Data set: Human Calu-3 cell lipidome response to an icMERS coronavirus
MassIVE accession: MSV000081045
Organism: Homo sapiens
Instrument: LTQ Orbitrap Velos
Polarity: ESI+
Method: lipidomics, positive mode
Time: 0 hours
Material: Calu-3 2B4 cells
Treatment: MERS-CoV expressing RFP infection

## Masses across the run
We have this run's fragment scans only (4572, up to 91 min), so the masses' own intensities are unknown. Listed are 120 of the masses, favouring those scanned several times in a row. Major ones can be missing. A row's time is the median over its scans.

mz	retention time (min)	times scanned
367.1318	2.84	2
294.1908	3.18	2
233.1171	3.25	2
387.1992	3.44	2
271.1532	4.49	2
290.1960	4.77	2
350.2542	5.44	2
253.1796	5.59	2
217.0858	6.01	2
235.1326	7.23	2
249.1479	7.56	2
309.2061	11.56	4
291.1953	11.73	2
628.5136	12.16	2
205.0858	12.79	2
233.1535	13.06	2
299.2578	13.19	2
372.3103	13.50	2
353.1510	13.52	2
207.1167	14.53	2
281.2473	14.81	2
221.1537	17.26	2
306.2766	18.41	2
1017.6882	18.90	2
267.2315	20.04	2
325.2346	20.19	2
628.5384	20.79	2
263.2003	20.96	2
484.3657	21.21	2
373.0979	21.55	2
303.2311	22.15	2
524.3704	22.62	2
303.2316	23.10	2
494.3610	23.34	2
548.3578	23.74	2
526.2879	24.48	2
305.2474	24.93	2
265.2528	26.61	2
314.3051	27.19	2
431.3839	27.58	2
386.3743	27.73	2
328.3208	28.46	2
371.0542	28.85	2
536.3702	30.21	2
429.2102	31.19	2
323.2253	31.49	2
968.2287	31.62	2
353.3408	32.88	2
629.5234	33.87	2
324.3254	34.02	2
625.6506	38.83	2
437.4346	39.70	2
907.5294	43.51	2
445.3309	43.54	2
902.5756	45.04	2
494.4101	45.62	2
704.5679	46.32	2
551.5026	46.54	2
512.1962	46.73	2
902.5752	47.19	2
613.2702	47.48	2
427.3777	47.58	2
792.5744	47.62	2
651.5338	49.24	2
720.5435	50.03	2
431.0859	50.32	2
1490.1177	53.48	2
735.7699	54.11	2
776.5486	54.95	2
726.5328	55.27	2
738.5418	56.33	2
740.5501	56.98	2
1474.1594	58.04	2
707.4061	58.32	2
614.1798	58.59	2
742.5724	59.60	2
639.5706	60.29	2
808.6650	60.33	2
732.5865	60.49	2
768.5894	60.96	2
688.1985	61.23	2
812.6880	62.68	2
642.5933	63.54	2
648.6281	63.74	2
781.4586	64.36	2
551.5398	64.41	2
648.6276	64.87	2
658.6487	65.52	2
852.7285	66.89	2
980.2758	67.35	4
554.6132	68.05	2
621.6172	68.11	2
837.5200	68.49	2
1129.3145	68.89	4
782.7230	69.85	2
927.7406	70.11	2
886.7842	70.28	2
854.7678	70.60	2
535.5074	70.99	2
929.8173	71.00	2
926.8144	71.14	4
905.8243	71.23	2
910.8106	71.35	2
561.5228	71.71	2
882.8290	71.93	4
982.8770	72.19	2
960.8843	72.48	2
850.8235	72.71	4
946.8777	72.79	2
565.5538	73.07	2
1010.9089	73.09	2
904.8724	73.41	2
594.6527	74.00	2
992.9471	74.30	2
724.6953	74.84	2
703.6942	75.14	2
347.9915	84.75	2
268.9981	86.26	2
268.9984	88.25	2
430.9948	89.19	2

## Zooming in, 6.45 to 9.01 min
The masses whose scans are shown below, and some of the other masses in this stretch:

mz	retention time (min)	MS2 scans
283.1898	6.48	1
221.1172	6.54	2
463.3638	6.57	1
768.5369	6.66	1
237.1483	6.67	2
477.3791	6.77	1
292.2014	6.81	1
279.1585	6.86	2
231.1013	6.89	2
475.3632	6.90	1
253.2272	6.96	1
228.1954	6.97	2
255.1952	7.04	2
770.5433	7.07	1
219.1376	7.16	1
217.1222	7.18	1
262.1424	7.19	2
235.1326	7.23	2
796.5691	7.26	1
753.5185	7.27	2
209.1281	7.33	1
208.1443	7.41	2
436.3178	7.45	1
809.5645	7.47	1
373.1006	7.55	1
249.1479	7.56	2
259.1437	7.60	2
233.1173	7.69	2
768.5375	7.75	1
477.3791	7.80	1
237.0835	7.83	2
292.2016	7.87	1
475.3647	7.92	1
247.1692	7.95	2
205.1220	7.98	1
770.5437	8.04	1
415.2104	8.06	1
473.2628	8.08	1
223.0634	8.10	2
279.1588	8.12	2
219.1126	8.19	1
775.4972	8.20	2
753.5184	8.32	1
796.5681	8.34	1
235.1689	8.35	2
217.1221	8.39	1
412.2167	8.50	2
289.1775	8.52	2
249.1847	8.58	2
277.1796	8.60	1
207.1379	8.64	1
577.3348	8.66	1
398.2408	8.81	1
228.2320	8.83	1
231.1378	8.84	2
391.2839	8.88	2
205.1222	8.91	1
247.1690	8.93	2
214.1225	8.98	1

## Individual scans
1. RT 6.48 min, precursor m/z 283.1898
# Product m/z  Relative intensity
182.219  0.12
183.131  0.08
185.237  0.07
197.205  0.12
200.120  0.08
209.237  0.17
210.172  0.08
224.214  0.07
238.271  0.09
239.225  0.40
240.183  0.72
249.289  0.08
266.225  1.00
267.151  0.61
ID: Tentative composition C16H27O4+. Another ion of the same compound would help confirm this. Much of the strong signal is not assigned to this ion.

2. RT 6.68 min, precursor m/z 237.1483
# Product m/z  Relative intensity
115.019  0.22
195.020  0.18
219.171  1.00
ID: Composition C14H21O3+; not identified further. This scan alone may not settle the call. Much of the strong signal is not assigned to this ion.

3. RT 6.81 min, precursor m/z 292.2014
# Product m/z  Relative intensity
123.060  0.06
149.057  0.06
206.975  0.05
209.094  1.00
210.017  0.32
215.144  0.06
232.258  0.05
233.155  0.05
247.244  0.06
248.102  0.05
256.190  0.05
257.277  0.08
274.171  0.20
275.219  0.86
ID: Tentative composition C16H26N3O2+. This scan alone may not settle the call.

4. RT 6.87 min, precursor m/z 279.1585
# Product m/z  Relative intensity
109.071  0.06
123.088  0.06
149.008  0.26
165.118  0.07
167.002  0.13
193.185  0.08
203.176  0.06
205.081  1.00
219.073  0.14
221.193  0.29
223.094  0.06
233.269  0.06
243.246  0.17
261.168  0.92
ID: Composition C16H23O4+; not identified further. This scan alone may not settle the call. Much of the strong signal is not assigned to this ion.

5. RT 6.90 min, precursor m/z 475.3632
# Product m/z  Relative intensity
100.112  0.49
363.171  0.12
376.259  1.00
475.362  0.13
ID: Tentative formulas, best first: C27H47N4O3+ 0.35. Small ions: 100.112 C6H14N+.

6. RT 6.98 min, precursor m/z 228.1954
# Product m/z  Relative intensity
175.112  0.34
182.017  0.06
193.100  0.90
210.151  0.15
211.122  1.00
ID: Tentative composition C13H26NO2+. This scan alone may not settle the call. Much of the strong signal is not assigned to this ion.

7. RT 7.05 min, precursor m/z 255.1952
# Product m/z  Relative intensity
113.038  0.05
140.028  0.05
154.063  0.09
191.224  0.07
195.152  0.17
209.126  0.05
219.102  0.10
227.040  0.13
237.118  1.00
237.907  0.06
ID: Composition C15H27O3+; not identified further. This scan alone may not settle the call. Much of the strong signal is not assigned to this ion.

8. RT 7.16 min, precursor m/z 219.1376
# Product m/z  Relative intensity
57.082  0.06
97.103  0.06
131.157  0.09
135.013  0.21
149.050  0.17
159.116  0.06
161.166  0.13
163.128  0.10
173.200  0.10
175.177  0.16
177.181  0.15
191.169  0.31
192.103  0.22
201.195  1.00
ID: Composition C14H19O2+; not identified further. This scan alone may not settle the call. Much of the strong signal is not assigned to this ion.

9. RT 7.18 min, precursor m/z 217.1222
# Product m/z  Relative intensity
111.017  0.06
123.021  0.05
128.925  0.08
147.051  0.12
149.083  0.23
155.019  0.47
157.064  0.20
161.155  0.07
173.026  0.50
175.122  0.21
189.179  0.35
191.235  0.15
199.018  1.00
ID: Tentative composition C14H17O2+. This scan alone may not settle the call. Much of the strong signal is not assigned to this ion.

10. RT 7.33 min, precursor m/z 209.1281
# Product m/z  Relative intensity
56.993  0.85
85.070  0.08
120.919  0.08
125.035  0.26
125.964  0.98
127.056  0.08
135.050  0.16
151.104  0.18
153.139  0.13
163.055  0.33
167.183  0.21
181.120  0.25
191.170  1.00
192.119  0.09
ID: Small ions: 153.139 C9H17N2+, 125.035 C5H5N2O2+.

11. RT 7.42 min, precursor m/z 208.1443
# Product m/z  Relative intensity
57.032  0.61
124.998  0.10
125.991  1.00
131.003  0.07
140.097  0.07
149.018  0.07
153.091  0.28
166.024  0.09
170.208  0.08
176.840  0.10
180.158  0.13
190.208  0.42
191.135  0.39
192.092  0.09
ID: Tentative composition C11H18N3O+. This scan alone may not settle the call. Much of the strong signal is not assigned to this ion.

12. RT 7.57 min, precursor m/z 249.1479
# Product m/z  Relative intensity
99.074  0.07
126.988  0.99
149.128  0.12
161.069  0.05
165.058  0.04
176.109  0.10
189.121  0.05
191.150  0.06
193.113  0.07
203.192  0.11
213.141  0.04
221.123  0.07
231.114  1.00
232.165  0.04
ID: Composition C15H21O3+; not identified further. This scan alone may not settle the call. Much of the strong signal is not assigned to this ion.

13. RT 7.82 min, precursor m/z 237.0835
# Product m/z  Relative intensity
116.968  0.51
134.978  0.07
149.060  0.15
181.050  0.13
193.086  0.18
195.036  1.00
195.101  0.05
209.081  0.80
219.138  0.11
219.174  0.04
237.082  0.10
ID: Likely inorganic or metal-containing ion.

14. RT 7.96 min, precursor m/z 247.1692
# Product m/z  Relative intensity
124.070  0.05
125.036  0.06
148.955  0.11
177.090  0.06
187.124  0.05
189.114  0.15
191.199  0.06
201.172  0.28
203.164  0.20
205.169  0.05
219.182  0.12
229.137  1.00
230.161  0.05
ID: Composition C16H23O2+; not identified further. This scan alone may not settle the call. Much of the strong signal is not assigned to this ion.

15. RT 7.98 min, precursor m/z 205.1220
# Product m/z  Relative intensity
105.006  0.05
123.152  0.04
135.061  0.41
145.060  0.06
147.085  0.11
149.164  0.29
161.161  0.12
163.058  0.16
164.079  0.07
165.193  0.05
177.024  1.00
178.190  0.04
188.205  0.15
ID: Tentative composition C13H17O2+. This scan alone may not settle the call. Much of the strong signal is not assigned to this ion.

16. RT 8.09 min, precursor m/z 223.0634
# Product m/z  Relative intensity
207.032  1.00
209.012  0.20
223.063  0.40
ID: Likely siloxane background ion.

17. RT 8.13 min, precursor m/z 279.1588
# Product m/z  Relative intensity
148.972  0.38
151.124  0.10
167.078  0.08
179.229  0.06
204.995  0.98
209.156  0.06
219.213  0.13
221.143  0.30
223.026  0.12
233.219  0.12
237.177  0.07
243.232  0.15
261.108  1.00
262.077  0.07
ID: Composition C16H23O4+; not identified further. This scan alone may not settle the call. Much of the strong signal is not assigned to this ion.

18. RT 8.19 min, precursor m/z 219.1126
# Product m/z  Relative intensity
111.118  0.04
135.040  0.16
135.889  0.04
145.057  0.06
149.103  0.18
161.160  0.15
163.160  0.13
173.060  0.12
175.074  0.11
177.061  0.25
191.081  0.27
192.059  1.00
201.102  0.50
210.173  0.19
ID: Likely formula C12H14N2O2 ([M+H]+, ion C12H15N2O2+).

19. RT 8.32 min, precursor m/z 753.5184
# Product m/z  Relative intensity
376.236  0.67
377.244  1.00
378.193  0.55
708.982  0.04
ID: Tentative formulas, best first: C48H69N2O5+ 0.17.

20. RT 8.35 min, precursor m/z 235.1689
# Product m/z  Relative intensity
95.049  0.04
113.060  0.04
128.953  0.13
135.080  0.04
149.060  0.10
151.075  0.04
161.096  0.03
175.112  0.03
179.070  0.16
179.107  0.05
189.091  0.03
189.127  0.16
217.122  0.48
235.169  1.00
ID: Likely formula C15H22O2 ([M+H]+, ion C15H23O2+).

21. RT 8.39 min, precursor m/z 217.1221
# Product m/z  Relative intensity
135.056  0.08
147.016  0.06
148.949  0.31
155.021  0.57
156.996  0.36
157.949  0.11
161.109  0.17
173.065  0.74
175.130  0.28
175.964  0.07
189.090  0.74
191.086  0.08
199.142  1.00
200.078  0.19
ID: Composition C14H17O2+; not identified further. This scan alone may not settle the call. Much of the strong signal is not assigned to this ion.

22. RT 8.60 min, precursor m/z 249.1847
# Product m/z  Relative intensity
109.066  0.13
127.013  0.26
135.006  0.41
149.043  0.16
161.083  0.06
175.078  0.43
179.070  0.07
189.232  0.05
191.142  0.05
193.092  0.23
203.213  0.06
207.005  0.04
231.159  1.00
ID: Tentative composition C16H25O2+. This scan alone may not settle the call. Much of the strong signal is not assigned to this ion.

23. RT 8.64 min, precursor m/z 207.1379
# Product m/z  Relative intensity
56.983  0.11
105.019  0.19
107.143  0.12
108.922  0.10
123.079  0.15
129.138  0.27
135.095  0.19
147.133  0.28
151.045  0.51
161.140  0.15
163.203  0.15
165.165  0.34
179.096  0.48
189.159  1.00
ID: Composition C13H19O2+; not identified further. This scan alone may not settle the call. Much of the strong signal is not assigned to this ion.

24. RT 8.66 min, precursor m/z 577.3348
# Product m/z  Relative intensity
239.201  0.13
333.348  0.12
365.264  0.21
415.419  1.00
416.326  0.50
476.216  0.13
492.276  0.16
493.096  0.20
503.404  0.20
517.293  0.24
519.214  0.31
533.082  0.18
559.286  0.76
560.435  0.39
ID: Composition C30H50NaO9+; not identified further. This scan alone may not settle the call.

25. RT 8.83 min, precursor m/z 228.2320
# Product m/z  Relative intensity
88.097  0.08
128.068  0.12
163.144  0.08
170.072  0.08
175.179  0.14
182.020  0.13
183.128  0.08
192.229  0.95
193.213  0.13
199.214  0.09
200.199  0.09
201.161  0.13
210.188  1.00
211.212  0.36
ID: Tentative composition C14H30NO+. Much of the strong signal is not assigned to this ion.

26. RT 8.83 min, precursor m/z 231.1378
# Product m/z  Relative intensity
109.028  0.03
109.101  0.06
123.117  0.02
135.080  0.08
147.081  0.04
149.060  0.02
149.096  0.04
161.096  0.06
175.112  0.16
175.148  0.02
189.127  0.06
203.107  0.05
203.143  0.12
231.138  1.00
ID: Composition C15H19O2+; not identified further.
Peak formulas, by exact mass: 231.138: precursor; 203.143: C14H19O+ (loss of CO); 203.107: C13H15O2+ (loss of C2H4); 189.127: C13H17O+ (loss of C2H2O); 175.148: C13H19+ (loss of C2O2); 175.112: C12H15O+ (loss of C3H4O); 161.096: C11H13O+ (loss of C4H6O); 149.096: C10H13O+ (loss of C5H6O); 149.060: C9H9O2+ (loss of C6H10); 147.081: C10H11O+ (loss of C5H8O); 135.080: C9H11O+ (loss of C6H8O); 123.117: C9H15+ (loss of C6H4O2); 109.101: C8H13+ (loss of C7H6O2); 109.028: C6H5O2+ (loss of C9H14)

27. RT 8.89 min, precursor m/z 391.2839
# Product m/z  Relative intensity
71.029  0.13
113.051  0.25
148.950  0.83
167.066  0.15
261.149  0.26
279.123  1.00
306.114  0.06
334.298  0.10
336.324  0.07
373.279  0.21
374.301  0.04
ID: Tentative composition C24H39O4+. Much of the strong signal is not assigned to this ion.

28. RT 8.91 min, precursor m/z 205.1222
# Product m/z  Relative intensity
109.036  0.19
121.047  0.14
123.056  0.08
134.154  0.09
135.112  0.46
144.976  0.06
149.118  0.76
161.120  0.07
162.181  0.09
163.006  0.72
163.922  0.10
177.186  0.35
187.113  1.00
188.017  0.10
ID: Composition C13H17O2+; not identified further. This scan alone may not settle the call. Much of the strong signal is not assigned to this ion.

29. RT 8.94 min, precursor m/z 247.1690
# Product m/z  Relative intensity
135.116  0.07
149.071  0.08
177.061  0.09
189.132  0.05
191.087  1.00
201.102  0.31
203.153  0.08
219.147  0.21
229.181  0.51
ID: Composition C16H23O2+; not identified further. This scan alone may not settle the call. Much of the strong signal is not assigned to this ion.

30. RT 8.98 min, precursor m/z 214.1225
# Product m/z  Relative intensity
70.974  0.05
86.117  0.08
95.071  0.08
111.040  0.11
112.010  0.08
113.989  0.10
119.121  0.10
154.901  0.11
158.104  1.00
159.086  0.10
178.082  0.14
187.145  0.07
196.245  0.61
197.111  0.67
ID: Composition C14H16NO+; not identified further. This scan alone may not settle the call. Much of the strong signal is not assigned to this ion.

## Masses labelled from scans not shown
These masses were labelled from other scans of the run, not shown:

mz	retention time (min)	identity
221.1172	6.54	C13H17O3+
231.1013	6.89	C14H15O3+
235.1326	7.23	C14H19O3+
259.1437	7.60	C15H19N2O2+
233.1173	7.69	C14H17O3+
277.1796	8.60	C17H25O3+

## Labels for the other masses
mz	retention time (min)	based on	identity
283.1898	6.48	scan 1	tentatively C16H27O4+ (the spectrum may be mixed)
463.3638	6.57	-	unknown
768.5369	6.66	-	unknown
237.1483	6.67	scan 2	probably C14H21O3+ (the spectrum may be mixed)
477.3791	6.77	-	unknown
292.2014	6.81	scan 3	tentatively C16H26N3O2+
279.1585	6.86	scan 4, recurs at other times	probably C16H23O4+ (the spectrum may be mixed) (perhaps background, or a peak's tail)
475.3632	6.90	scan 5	unknown
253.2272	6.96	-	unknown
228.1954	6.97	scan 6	tentatively C13H26NO2+ (the spectrum may be mixed)
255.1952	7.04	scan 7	probably C15H27O3+ (the spectrum may be mixed)
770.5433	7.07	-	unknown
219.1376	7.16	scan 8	probably C14H19O2+ (the spectrum may be mixed)
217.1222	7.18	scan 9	tentatively C14H17O2+ (the spectrum may be mixed)
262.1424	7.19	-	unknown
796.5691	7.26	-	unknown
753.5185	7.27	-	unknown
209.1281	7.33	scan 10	unknown
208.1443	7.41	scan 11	tentatively C11H18N3O+ (the spectrum may be mixed)
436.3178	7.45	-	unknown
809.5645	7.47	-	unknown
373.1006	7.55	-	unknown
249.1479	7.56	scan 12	probably C15H21O3+ (the spectrum may be mixed)
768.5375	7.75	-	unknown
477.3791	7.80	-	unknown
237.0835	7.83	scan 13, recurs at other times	probably an inorganic or metal-containing ion (perhaps background, or a peak's tail)
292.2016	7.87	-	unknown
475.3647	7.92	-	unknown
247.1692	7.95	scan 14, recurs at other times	probably C16H23O2+ (the spectrum may be mixed) (perhaps background, or a peak's tail)
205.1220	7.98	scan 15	tentatively C13H17O2+ (the spectrum may be mixed)
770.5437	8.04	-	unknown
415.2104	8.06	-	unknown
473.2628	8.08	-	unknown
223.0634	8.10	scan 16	probably a siloxane background ion
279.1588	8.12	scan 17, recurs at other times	probably C16H23O4+ (the spectrum may be mixed) (perhaps background, or a peak's tail)
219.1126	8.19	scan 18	probably C12H14N2O2 [M+H]+
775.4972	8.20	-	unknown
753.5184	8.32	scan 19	unknown
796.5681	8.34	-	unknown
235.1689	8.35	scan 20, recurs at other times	probably C15H22O2 [M+H]+ (perhaps background, or a peak's tail)
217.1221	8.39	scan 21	probably C14H17O2+ (the spectrum may be mixed)
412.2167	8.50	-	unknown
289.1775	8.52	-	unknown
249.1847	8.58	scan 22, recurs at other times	tentatively C16H25O2+ (the spectrum may be mixed) (perhaps background, or a peak's tail)
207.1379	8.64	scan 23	probably C13H19O2+ (the spectrum may be mixed)
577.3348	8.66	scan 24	probably C30H50NaO9+
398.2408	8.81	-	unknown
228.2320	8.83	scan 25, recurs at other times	tentatively C14H30NO+ (the spectrum may be mixed) (perhaps background, or a peak's tail)
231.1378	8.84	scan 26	C15H19O2+
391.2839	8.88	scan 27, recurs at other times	tentatively C24H39O4+ (the spectrum may be mixed) (perhaps background, or a peak's tail)
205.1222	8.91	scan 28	probably C13H17O2+ (the spectrum may be mixed)
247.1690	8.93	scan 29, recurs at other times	probably C16H23O2+ (the spectrum may be mixed) (perhaps background, or a peak's tail)
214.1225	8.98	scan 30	probably C14H16NO+ (the spectrum may be mixed)